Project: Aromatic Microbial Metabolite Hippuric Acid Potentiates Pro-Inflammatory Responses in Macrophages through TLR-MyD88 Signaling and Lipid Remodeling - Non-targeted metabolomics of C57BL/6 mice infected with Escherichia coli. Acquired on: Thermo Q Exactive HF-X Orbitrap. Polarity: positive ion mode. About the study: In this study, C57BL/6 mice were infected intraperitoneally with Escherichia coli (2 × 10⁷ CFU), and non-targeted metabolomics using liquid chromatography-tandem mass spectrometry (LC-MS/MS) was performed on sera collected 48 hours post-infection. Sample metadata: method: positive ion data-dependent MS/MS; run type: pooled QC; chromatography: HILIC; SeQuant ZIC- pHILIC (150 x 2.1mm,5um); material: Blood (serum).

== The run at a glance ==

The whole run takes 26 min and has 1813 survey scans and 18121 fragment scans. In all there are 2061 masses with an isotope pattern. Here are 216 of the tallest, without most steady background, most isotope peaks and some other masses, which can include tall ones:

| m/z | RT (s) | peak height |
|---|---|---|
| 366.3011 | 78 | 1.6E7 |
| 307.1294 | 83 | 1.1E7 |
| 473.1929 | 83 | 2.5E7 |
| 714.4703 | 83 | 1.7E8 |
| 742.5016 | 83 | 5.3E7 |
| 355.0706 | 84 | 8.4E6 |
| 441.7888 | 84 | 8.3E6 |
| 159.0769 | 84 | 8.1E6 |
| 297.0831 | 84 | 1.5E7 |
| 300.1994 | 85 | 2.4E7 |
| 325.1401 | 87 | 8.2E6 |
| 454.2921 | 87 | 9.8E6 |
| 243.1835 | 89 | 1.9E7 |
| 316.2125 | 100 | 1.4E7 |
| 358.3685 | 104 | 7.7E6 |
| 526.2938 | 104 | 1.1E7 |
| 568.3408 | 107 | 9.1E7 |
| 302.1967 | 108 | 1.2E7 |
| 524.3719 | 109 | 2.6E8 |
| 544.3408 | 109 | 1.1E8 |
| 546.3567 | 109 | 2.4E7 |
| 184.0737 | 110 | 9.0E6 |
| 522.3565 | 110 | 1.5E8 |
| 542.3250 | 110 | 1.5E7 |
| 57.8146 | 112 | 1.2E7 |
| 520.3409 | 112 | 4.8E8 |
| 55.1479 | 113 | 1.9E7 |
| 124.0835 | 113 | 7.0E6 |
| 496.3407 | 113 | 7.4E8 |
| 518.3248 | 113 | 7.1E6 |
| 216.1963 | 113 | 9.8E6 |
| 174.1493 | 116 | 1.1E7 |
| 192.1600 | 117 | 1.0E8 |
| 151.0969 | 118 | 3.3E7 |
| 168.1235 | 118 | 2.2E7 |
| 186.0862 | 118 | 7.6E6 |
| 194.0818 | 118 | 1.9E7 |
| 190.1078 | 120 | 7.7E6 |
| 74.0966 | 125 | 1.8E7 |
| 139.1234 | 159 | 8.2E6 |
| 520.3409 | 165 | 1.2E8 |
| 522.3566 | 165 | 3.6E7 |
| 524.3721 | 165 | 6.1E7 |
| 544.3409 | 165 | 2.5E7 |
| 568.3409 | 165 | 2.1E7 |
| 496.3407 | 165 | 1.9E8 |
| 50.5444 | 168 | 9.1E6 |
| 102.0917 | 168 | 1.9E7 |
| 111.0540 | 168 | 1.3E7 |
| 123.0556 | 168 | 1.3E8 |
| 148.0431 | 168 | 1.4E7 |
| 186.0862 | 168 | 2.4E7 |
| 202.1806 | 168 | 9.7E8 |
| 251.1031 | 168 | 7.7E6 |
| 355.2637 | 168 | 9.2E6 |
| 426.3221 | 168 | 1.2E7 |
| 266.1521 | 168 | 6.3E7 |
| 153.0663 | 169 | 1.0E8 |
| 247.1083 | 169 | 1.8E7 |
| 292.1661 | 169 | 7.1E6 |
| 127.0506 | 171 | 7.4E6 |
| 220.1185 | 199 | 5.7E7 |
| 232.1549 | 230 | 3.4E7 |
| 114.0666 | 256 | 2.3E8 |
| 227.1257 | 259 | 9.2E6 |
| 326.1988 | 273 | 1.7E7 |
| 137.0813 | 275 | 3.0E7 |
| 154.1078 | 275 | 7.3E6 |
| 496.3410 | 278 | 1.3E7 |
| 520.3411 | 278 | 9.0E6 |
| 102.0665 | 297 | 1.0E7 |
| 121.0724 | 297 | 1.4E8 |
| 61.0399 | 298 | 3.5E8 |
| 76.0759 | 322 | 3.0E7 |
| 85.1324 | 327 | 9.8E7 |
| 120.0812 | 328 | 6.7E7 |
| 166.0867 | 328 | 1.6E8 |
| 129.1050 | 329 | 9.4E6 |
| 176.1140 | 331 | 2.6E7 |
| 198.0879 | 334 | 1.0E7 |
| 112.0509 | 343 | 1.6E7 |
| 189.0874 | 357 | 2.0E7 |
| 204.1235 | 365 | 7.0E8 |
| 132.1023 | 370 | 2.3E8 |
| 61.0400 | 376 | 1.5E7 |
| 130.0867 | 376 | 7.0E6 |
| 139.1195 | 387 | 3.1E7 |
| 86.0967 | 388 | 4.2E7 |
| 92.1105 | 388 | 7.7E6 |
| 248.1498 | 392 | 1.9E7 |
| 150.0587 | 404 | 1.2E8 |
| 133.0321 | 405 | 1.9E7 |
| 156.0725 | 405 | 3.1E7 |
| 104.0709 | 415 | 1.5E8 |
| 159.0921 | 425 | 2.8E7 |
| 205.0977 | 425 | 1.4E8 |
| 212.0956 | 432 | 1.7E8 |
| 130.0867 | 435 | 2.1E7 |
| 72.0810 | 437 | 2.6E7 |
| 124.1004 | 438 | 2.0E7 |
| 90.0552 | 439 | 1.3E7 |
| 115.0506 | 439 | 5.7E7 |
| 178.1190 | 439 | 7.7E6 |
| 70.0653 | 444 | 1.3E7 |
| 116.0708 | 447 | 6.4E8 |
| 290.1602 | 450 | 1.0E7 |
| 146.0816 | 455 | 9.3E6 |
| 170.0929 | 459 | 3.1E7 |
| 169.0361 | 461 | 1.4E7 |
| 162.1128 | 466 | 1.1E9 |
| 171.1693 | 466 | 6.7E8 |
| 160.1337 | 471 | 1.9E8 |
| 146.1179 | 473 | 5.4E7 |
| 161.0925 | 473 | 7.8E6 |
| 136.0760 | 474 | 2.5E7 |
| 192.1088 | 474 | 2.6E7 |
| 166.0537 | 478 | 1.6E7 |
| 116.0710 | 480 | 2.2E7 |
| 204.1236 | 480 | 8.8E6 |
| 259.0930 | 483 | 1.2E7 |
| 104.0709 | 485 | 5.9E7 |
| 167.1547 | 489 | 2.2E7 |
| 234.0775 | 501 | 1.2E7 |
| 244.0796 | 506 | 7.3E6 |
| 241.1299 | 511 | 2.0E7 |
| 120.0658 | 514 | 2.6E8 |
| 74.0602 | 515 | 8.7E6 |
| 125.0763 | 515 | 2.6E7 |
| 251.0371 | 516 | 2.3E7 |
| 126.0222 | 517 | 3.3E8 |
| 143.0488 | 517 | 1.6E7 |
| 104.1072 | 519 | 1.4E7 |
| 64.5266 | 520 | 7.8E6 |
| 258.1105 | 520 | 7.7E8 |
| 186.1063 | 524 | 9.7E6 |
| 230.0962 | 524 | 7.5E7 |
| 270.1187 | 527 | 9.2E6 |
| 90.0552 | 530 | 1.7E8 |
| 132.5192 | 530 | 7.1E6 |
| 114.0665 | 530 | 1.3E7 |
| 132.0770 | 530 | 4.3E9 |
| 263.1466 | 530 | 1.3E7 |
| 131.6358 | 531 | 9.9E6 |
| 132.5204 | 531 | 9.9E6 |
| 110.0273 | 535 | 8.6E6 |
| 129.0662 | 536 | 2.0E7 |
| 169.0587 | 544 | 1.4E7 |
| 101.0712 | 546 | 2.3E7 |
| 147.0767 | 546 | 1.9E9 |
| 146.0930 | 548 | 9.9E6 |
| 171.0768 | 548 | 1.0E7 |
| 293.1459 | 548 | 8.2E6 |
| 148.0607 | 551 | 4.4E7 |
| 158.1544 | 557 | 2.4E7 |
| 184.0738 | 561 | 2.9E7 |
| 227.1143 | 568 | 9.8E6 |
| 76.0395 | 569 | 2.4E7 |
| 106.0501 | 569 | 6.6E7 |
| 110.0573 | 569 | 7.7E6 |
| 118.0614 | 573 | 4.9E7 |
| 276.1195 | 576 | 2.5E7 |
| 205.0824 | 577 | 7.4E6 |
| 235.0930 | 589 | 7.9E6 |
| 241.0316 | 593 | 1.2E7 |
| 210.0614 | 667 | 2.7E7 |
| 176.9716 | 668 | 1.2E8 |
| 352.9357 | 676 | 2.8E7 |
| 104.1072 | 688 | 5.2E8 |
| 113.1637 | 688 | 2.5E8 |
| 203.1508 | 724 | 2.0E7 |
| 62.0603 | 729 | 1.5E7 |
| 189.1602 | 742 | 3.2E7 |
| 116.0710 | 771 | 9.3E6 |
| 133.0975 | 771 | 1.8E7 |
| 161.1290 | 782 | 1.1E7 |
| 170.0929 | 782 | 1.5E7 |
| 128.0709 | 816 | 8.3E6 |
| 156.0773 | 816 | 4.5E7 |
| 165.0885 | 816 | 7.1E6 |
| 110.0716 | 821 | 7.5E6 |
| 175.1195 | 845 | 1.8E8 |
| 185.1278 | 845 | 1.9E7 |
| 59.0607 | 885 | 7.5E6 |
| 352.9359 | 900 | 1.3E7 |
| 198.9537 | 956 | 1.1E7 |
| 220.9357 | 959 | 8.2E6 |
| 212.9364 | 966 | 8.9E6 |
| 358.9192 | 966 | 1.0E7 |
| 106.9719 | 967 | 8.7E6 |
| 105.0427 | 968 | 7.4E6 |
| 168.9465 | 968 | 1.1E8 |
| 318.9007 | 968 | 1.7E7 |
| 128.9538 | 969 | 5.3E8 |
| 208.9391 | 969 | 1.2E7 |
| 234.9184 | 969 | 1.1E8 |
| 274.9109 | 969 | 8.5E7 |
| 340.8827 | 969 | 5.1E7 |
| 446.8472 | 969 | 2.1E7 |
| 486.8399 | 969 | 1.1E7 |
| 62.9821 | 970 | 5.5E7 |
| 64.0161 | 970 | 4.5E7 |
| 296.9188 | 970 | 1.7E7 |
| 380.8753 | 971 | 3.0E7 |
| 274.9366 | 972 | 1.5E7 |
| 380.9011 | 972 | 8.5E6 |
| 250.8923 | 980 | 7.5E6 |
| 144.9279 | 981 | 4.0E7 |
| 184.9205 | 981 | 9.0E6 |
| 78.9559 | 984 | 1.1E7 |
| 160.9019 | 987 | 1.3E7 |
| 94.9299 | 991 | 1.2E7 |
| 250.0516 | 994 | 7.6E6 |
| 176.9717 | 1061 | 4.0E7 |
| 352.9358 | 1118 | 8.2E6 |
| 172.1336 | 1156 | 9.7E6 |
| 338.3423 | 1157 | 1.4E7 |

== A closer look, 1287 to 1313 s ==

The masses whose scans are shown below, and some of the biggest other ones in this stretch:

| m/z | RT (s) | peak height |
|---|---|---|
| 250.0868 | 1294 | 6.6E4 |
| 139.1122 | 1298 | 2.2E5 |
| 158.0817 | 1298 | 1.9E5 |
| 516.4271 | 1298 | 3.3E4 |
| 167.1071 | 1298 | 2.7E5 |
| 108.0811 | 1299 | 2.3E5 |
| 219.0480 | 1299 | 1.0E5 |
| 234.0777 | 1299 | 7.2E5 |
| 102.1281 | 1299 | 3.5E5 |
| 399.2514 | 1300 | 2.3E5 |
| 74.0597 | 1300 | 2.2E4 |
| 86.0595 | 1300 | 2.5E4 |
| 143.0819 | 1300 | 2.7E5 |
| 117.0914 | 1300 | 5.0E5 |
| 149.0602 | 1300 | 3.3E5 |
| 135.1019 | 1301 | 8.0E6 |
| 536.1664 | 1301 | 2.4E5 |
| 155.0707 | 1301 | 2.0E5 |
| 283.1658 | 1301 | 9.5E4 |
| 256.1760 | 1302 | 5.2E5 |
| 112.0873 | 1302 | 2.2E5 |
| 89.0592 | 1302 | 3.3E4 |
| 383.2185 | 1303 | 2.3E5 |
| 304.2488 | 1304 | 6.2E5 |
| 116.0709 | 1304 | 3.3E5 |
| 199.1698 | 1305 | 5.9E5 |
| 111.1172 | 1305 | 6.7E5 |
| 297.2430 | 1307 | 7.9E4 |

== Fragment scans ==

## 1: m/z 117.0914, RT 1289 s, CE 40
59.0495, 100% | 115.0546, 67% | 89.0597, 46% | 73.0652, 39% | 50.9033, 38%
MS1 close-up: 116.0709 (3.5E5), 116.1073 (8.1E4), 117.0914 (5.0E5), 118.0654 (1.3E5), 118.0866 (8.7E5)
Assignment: Composition C6H13O2+; not identified further. Possibly formed in the source.
Assigned peaks: m/z 89.0597 C4H9O2+; m/z 73.0652 C4H9O+; m/z 59.0495 C3H7O+

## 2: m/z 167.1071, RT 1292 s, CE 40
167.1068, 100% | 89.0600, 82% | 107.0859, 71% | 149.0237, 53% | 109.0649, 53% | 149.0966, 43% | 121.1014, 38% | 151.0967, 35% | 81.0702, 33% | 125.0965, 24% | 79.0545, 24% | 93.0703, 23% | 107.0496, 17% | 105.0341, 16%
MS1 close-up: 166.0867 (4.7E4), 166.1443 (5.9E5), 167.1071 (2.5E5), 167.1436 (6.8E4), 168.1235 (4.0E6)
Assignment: C10H15O2+; most likely C10H14O2 as [M+H]+. No structure assigned. The spectrum may be mixed.
Assigned peaks: m/z 167.1068 C10H15O2+ precursor; m/z 149.0966 C10H13O+; m/z 125.0965 C8H13O+; m/z 121.1014 C9H13+; m/z 109.0649 C7H9O+; m/z 107.0859 C8H11+; m/z 107.0496 C7H7O+; m/z 105.0341 C7H5O+; m/z 93.0703 C7H9+; m/z 81.0702 C6H9+; m/z 79.0545 C6H7+

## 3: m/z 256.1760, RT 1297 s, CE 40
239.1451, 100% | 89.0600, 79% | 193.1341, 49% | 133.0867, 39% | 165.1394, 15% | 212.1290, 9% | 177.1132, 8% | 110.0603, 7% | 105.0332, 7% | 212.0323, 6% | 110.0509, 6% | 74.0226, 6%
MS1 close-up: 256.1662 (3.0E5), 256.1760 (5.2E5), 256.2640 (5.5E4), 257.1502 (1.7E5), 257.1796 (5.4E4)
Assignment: Ion formula probably C10H26NO6+. The call may need more than this one scan.

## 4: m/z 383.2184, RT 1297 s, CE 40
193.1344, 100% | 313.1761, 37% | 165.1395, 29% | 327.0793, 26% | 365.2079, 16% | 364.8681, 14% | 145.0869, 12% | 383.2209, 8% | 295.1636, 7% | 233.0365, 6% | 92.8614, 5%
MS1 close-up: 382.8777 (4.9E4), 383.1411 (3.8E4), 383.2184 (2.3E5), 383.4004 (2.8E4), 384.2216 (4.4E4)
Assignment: Formula C19H30N2O6 ([M+H]+), rings plus double bonds: 6. No structure assigned.
Assigned peaks: m/z 383.2209 C19H31N2O6+ precursor; m/z 365.2079 C19H29N2O5+; m/z 313.1761 C15H25N2O5+; m/z 193.1344 C11H17N2O+; m/z 165.1395 C10H17N2+; m/z 145.0869 C7H13O3+

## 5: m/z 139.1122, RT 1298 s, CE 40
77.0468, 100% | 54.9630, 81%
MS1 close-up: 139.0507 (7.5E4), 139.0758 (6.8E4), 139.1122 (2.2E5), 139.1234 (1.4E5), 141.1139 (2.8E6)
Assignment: Ion formula probably C9H15O+. This ion alone may not settle the call. The spectrum may be mixed.

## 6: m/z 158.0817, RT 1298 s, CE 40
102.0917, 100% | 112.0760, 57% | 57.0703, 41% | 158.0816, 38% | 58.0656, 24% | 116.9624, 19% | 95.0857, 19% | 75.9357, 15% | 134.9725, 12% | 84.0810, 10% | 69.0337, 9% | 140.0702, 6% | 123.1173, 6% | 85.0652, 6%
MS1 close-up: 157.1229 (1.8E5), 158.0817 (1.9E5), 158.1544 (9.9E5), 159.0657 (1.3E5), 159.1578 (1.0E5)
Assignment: C7H12NO3+; most likely C7H11NO3 as [M+H]+. No structure assigned. The spectrum may be mixed.
Assigned peaks: m/z 158.0816 C7H12NO3+ precursor; m/z 140.0702 C7H10NO2+; m/z 112.0760 C6H10NO+; m/z 102.0917 C5H12NO+; m/z 85.0652 C5H9O+; m/z 84.0810 C5H10N+; m/z 69.0337 C4H5O+; m/z 58.0656 C3H8N+; m/z 57.0703 C4H9+

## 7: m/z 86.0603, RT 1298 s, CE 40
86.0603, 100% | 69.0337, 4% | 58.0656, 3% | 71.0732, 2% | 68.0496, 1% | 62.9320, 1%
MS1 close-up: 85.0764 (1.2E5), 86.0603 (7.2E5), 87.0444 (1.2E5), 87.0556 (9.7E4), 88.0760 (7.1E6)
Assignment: Composition C4H8NO+; not identified further. Possibly formed in the source.
Assigned peaks: m/z 86.0603 C4H8NO+ precursor; m/z 69.0337 C4H5O+; m/z 68.0496 C4H6N+; m/z 58.0656 C3H8N+

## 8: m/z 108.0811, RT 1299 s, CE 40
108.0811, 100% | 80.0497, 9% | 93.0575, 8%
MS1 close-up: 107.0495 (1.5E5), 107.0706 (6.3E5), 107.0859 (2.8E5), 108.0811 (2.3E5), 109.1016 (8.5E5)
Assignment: C7H10N+; most likely C7H9N as [M+H]+. No structure assigned.
Candidates for C7H9N [M+H]+, with the chance of each: 3-ethylpyridine, CCc1cccnc1: 0.31; 2-ethylpyridine, CCc1ccccn1: 0.10; 4-Methylaniline, Cc1ccc(N)cc1: 0.05; 4-ethylpyridine, CCc1ccncc1: 0.04; o-Toluidine, Cc1ccccc1N: 0.03; other: 0.47
Assigned peaks: m/z 108.0811 C7H10N+ precursor; m/z 93.0575 C6H7N+•; m/z 80.0497 C5H6N+

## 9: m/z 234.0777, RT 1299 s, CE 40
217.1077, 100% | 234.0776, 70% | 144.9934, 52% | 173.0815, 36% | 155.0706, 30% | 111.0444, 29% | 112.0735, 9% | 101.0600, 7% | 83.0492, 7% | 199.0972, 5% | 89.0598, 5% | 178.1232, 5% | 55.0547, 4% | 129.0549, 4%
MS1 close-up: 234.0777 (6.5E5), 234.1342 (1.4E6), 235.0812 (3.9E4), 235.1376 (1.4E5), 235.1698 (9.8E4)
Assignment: Ion formula probably C7H17NNaO4S+. The spectrum may be mixed.

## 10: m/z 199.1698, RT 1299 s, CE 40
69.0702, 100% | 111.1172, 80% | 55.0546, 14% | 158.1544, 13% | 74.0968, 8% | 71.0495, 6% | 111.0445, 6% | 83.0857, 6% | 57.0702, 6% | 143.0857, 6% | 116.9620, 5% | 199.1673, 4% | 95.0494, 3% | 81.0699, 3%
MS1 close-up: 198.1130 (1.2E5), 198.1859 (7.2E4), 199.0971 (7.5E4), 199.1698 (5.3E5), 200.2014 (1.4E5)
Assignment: Composition C12H23O2+; not identified further.
Assigned peaks: m/z 111.1172 C8H15+; m/z 83.0857 C6H11+; m/z 71.0495 C4H7O+; m/z 69.0702 C5H9+; m/z 57.0702 C4H9+; m/z 55.0546 C4H7+

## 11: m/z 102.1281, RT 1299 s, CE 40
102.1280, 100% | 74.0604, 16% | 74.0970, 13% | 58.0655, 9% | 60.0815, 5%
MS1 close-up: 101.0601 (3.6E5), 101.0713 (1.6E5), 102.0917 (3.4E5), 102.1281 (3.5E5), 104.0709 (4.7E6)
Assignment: C6H16N+; most likely C6H15N as [M+H]+. No structure assigned. Likely class: Organonitrogen compounds. The spectrum may be mixed.
Candidates for C6H15N [M+H]+, with the chance of each: Triethylamine, CCN(CC)CC: 0.41; hexylamine, CCCCCCN: 0.14; 1,3-Dimethylbutylamine, CC(C)CC(C)N: 0.06; other: 0.39
Assigned peaks: m/z 102.1280 C6H16N+ precursor; m/z 74.0970 C4H12N+; m/z 60.0815 C3H10N+; m/z 58.0655 C3H8N+

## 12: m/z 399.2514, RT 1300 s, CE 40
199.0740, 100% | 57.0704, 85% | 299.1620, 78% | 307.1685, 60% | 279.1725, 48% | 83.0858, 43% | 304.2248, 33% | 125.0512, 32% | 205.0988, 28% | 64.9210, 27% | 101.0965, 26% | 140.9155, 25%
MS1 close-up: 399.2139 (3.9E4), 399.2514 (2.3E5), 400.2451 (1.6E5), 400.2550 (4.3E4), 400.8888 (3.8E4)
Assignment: C18H39O7P, seen as [M+H]+; assigned to Tri(butoxyethyl)phosphate, CCCCOCCOP(=O)(OCCOCCCC)OCCOCCCC. Likely class: Organic phosphoric acids and derivatives.
Candidates for C18H39O7P [M+H]+, with the chance of each: Tri(butoxyethyl)phosphate, CCCCOCCOP(=O)(OCCOCCCC)OCCOCCCC: 0.91; other: 0.09
Assigned peaks: m/z 299.1620 C12H28O6P+ from *OP(=O)(OCCOCCCC)OCCOCCCC; m/z 279.1725 C13H28O4P+; m/z 205.0988 C9H18O3P+; m/z 199.0740 C6H16O5P+; m/z 101.0965 C6H13O+ from *CCOCCCC; m/z 83.0858 C6H11+; m/z 57.0704 C4H9+ from *CCCC

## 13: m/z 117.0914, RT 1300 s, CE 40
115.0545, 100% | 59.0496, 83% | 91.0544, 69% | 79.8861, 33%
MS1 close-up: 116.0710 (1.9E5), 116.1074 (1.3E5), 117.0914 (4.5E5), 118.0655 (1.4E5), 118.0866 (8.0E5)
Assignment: Composition C6H13O2+; not identified further. Possibly formed in the source.

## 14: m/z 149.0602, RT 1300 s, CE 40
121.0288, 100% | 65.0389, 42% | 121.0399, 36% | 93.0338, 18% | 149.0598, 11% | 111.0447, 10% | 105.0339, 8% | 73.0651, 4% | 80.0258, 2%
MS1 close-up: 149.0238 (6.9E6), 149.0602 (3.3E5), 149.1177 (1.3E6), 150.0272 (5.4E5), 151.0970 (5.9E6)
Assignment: Composition C9H9O2+; not identified further.
Candidates for C9H10O3 [M+H-H2O]+, with the chance of each: Ethyl salicylate, CCOC(=O)c1ccccc1O: 0.23; 2-Ethoxybenzoic acid, CCOc1ccccc1C(=O)O: 0.03; other: 0.74
Assigned peaks: m/z 149.0598 C9H9O2+ precursor; m/z 121.0288 C7H5O2+; m/z 111.0447 C6H7O2+; m/z 105.0339 C7H5O+; m/z 93.0338 C6H5O+; m/z 65.0389 C5H5+

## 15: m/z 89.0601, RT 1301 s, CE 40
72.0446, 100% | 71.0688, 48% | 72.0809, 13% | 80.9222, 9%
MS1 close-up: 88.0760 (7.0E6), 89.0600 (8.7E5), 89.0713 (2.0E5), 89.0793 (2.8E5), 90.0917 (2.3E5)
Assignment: Ion formula probably C4H9O2+. Possibly formed in the source.

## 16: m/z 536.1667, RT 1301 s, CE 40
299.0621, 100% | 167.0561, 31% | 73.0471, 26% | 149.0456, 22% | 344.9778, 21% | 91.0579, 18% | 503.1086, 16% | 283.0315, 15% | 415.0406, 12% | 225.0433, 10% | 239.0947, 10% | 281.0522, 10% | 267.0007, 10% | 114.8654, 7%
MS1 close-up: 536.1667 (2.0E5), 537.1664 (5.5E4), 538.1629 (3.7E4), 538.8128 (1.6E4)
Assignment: Likely siloxane background ion.

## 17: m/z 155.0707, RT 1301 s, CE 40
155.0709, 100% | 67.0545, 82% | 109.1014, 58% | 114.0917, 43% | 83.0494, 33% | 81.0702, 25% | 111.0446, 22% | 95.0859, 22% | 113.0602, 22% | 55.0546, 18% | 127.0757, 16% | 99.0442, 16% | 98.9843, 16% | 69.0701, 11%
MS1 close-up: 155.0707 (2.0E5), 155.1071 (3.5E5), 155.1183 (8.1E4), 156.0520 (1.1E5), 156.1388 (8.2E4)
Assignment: Composition C8H11O3+; not identified further. Possibly formed in the source.
Assigned peaks: m/z 155.0709 C8H11O3+ precursor; m/z 127.0757 C7H11O2+; m/z 113.0602 C6H9O2+; m/z 111.0446 C6H7O2+; m/z 99.0442 C5H7O2+; m/z 83.0494 C5H7O+; m/z 81.0702 C6H9+; m/z 69.0701 C5H9+; m/z 67.0545 C5H7+; m/z 55.0546 C4H7+

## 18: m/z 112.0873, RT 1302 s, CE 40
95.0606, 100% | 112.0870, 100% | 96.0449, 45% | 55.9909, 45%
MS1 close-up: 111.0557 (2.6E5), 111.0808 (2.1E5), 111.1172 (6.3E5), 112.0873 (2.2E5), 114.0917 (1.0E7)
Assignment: Composition C5H10N3+; not identified further. Possibly formed in the source.
Assigned peaks: m/z 112.0870 C5H10N3+ precursor; m/z 95.0606 C5H7N2+

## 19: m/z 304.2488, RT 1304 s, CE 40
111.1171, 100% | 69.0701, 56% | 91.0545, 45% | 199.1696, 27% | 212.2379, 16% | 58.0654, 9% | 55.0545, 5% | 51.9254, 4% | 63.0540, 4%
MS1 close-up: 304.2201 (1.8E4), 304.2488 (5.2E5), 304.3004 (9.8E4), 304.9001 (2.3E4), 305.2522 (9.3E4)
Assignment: Composition C16H34NO4+; not identified further. Likely class: Carboxylic acids and derivatives.
Assigned peaks: m/z 212.2379 C14H30N+; m/z 199.1696 C12H23O2+; m/z 111.1171 C8H15+; m/z 91.0545 C7H7+; m/z 69.0701 C5H9+; m/z 55.0545 C4H7+

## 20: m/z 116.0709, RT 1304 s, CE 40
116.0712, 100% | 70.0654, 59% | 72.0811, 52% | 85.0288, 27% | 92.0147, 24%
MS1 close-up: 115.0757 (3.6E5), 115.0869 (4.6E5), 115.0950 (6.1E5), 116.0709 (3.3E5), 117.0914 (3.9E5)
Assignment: C5H10NO2+; most likely C5H9NO2 as [M+H]+. No structure assigned.
Candidates for C5H9NO2 [M+H]+, with the chance of each: Proline, O=C(O)C1CCCN1: 0.30; 3-amino-4,4-dimethyloxetan-2-one, CC1(C)OC(=O)C1N: 0.07; other: 0.63
Assigned peaks: m/z 116.0712 C5H10NO2+ precursor; m/z 85.0288 C4H5O2+; m/z 72.0811 C4H10N+; m/z 70.0654 C4H8N+

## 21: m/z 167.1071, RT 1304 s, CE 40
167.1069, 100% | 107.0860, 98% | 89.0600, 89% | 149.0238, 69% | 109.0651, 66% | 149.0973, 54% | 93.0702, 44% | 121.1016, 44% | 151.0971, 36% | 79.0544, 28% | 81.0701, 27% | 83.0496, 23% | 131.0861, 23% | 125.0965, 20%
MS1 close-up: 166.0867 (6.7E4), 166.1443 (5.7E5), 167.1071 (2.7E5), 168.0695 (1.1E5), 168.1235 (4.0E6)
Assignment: C10H15O2+; most likely C10H14O2 as [M+H]+. No structure assigned.
Assigned peaks: m/z 167.1069 C10H15O2+ precursor; m/z 149.0973 C10H13O+; m/z 131.0861 C10H11+; m/z 125.0965 C8H13O+; m/z 121.1016 C9H13+; m/z 109.0651 C7H9O+; m/z 107.0860 C8H11+; m/z 93.0702 C7H9+; m/z 83.0496 C5H7O+; m/z 81.0701 C6H9+; m/z 79.0544 C6H7+

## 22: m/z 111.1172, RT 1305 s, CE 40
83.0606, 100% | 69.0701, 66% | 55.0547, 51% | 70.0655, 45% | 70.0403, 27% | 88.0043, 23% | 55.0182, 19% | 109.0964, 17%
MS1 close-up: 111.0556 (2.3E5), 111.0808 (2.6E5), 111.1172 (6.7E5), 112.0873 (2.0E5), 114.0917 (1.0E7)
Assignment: Losses from the precursor: C3H6 to 69.0701, C4H8 to 55.0547. Small ions: 69.0701 C5H9+, 55.0547 C4H7+. The spectrum may be mixed.

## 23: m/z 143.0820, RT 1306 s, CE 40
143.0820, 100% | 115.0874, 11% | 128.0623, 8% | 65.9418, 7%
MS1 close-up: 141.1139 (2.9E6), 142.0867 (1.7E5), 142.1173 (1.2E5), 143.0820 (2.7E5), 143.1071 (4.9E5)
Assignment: Composition C6H11N2O2+; not identified further. The spectrum may be mixed.

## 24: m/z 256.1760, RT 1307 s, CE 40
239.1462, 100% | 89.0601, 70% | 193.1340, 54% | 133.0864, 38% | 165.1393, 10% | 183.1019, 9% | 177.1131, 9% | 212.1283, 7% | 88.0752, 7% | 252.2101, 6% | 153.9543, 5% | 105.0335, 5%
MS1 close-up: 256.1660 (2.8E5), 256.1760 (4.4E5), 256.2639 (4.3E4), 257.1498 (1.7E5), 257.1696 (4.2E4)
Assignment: Ion formula probably C10H26NO6+. The call may need more than this one scan.

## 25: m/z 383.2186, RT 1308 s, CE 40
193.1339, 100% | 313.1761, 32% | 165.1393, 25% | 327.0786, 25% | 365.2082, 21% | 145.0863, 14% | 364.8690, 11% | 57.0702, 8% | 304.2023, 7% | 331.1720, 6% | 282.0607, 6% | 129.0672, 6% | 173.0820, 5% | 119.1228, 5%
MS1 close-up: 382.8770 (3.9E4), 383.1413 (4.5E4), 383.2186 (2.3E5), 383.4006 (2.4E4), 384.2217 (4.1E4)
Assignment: Formula candidates: C19H31N2O6+ 0.88. If right, neutral C19H30N2O6, [M+H]+. Under C19H31N2O6+: fragments: 365.2082 C19H29N2O5+, 313.1761 C15H25N2O5+, 193.1339 C11H17N2O+, 173.0820 C8H13O4+, 165.1393 C10H17N2+, 145.0863 C7H13O3+, 129.0672 C5H9N2O2+, 57.0702 C4H9+. Losses from the precursor: H2O to 365.2082.

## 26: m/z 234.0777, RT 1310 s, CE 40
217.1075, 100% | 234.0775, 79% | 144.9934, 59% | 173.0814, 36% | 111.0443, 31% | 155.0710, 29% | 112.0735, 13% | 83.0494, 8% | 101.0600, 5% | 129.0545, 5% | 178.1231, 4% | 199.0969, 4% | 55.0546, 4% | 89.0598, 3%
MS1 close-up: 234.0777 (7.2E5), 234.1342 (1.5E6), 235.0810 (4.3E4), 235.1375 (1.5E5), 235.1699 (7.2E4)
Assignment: Ion formula probably C7H17NNaO4S+. The spectrum may be mixed.

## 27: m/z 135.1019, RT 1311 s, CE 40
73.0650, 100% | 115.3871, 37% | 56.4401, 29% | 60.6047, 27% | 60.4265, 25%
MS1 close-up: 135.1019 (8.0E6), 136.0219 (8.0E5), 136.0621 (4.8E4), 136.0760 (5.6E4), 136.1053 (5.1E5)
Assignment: Composition C6H15O3+; not identified further. A better scan would help confirm this. Much of the strong signal is not assigned to this ion.

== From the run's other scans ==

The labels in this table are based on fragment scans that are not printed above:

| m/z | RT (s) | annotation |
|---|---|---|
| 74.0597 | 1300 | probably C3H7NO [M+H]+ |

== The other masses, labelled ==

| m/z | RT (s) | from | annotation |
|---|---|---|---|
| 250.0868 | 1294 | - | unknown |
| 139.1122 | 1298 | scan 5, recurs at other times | tentatively C9H15O+ (the spectrum may be mixed) (perhaps background, or a peak's tail) |
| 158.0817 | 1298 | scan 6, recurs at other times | probably C7H11NO3 [M+H]+ (the spectrum may be mixed) (perhaps background, or a peak's tail) |
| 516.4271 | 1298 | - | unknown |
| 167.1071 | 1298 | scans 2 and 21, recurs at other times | probably C10H14O2 [M+H]+ (the spectrum may be mixed) (perhaps background, or a peak's tail) |
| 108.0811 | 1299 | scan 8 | probably C7H9N [M+H]+ |
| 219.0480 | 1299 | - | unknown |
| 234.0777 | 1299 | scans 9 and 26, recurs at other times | tentatively C7H17NNaO4S+ (the spectrum may be mixed) (perhaps background, or a peak's tail) |
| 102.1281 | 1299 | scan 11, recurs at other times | probably C6H15N [M+H]+ (the spectrum may be mixed) (perhaps background, or a peak's tail) |
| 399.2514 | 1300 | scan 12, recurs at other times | Tri(butoxyethyl)phosphate, C18H39O7P [M+H]+, usually a lab contaminant (perhaps background, or a peak's tail) |
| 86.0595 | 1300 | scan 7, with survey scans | probably an isotope peak of 84.0640, and not the ion that its scan alone suggests |
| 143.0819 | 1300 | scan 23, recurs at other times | probably C6H11N2O2+ (the spectrum may be mixed) (perhaps background, or a peak's tail) |
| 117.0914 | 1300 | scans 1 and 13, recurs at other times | C6H13O2+ (perhaps background, or a peak's tail) |
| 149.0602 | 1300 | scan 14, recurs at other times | C9H9O2+ (perhaps background, or a peak's tail) |
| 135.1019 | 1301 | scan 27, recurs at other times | probably C6H15O3+ (the spectrum may be mixed) (perhaps background, or a peak's tail) |
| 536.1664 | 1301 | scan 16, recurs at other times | probably a siloxane background ion (perhaps background, or a peak's tail) |
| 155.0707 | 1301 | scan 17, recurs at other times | C8H11O3+ (perhaps background, or a peak's tail) |
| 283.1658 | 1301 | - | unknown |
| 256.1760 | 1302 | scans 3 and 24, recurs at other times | tentatively C10H26NO6+ (perhaps background, or a peak's tail) |
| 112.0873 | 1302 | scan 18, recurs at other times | C5H10N3+ (perhaps background, or a peak's tail) |
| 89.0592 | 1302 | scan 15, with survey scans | probably an isotope peak of 87.0637, and not the ion that its scan alone suggests |
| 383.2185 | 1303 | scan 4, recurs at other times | probably C19H30N2O6 [M+H]+ (perhaps background, or a peak's tail) |
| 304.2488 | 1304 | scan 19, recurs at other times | C16H34NO4+ (perhaps background, or a peak's tail) |
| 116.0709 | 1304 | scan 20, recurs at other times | probably C5H9NO2 [M+H]+ (perhaps background, or a peak's tail) |
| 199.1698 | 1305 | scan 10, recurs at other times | C12H23O2+ (perhaps background, or a peak's tail) |
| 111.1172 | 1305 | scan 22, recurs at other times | unknown (perhaps background, or a peak's tail) |
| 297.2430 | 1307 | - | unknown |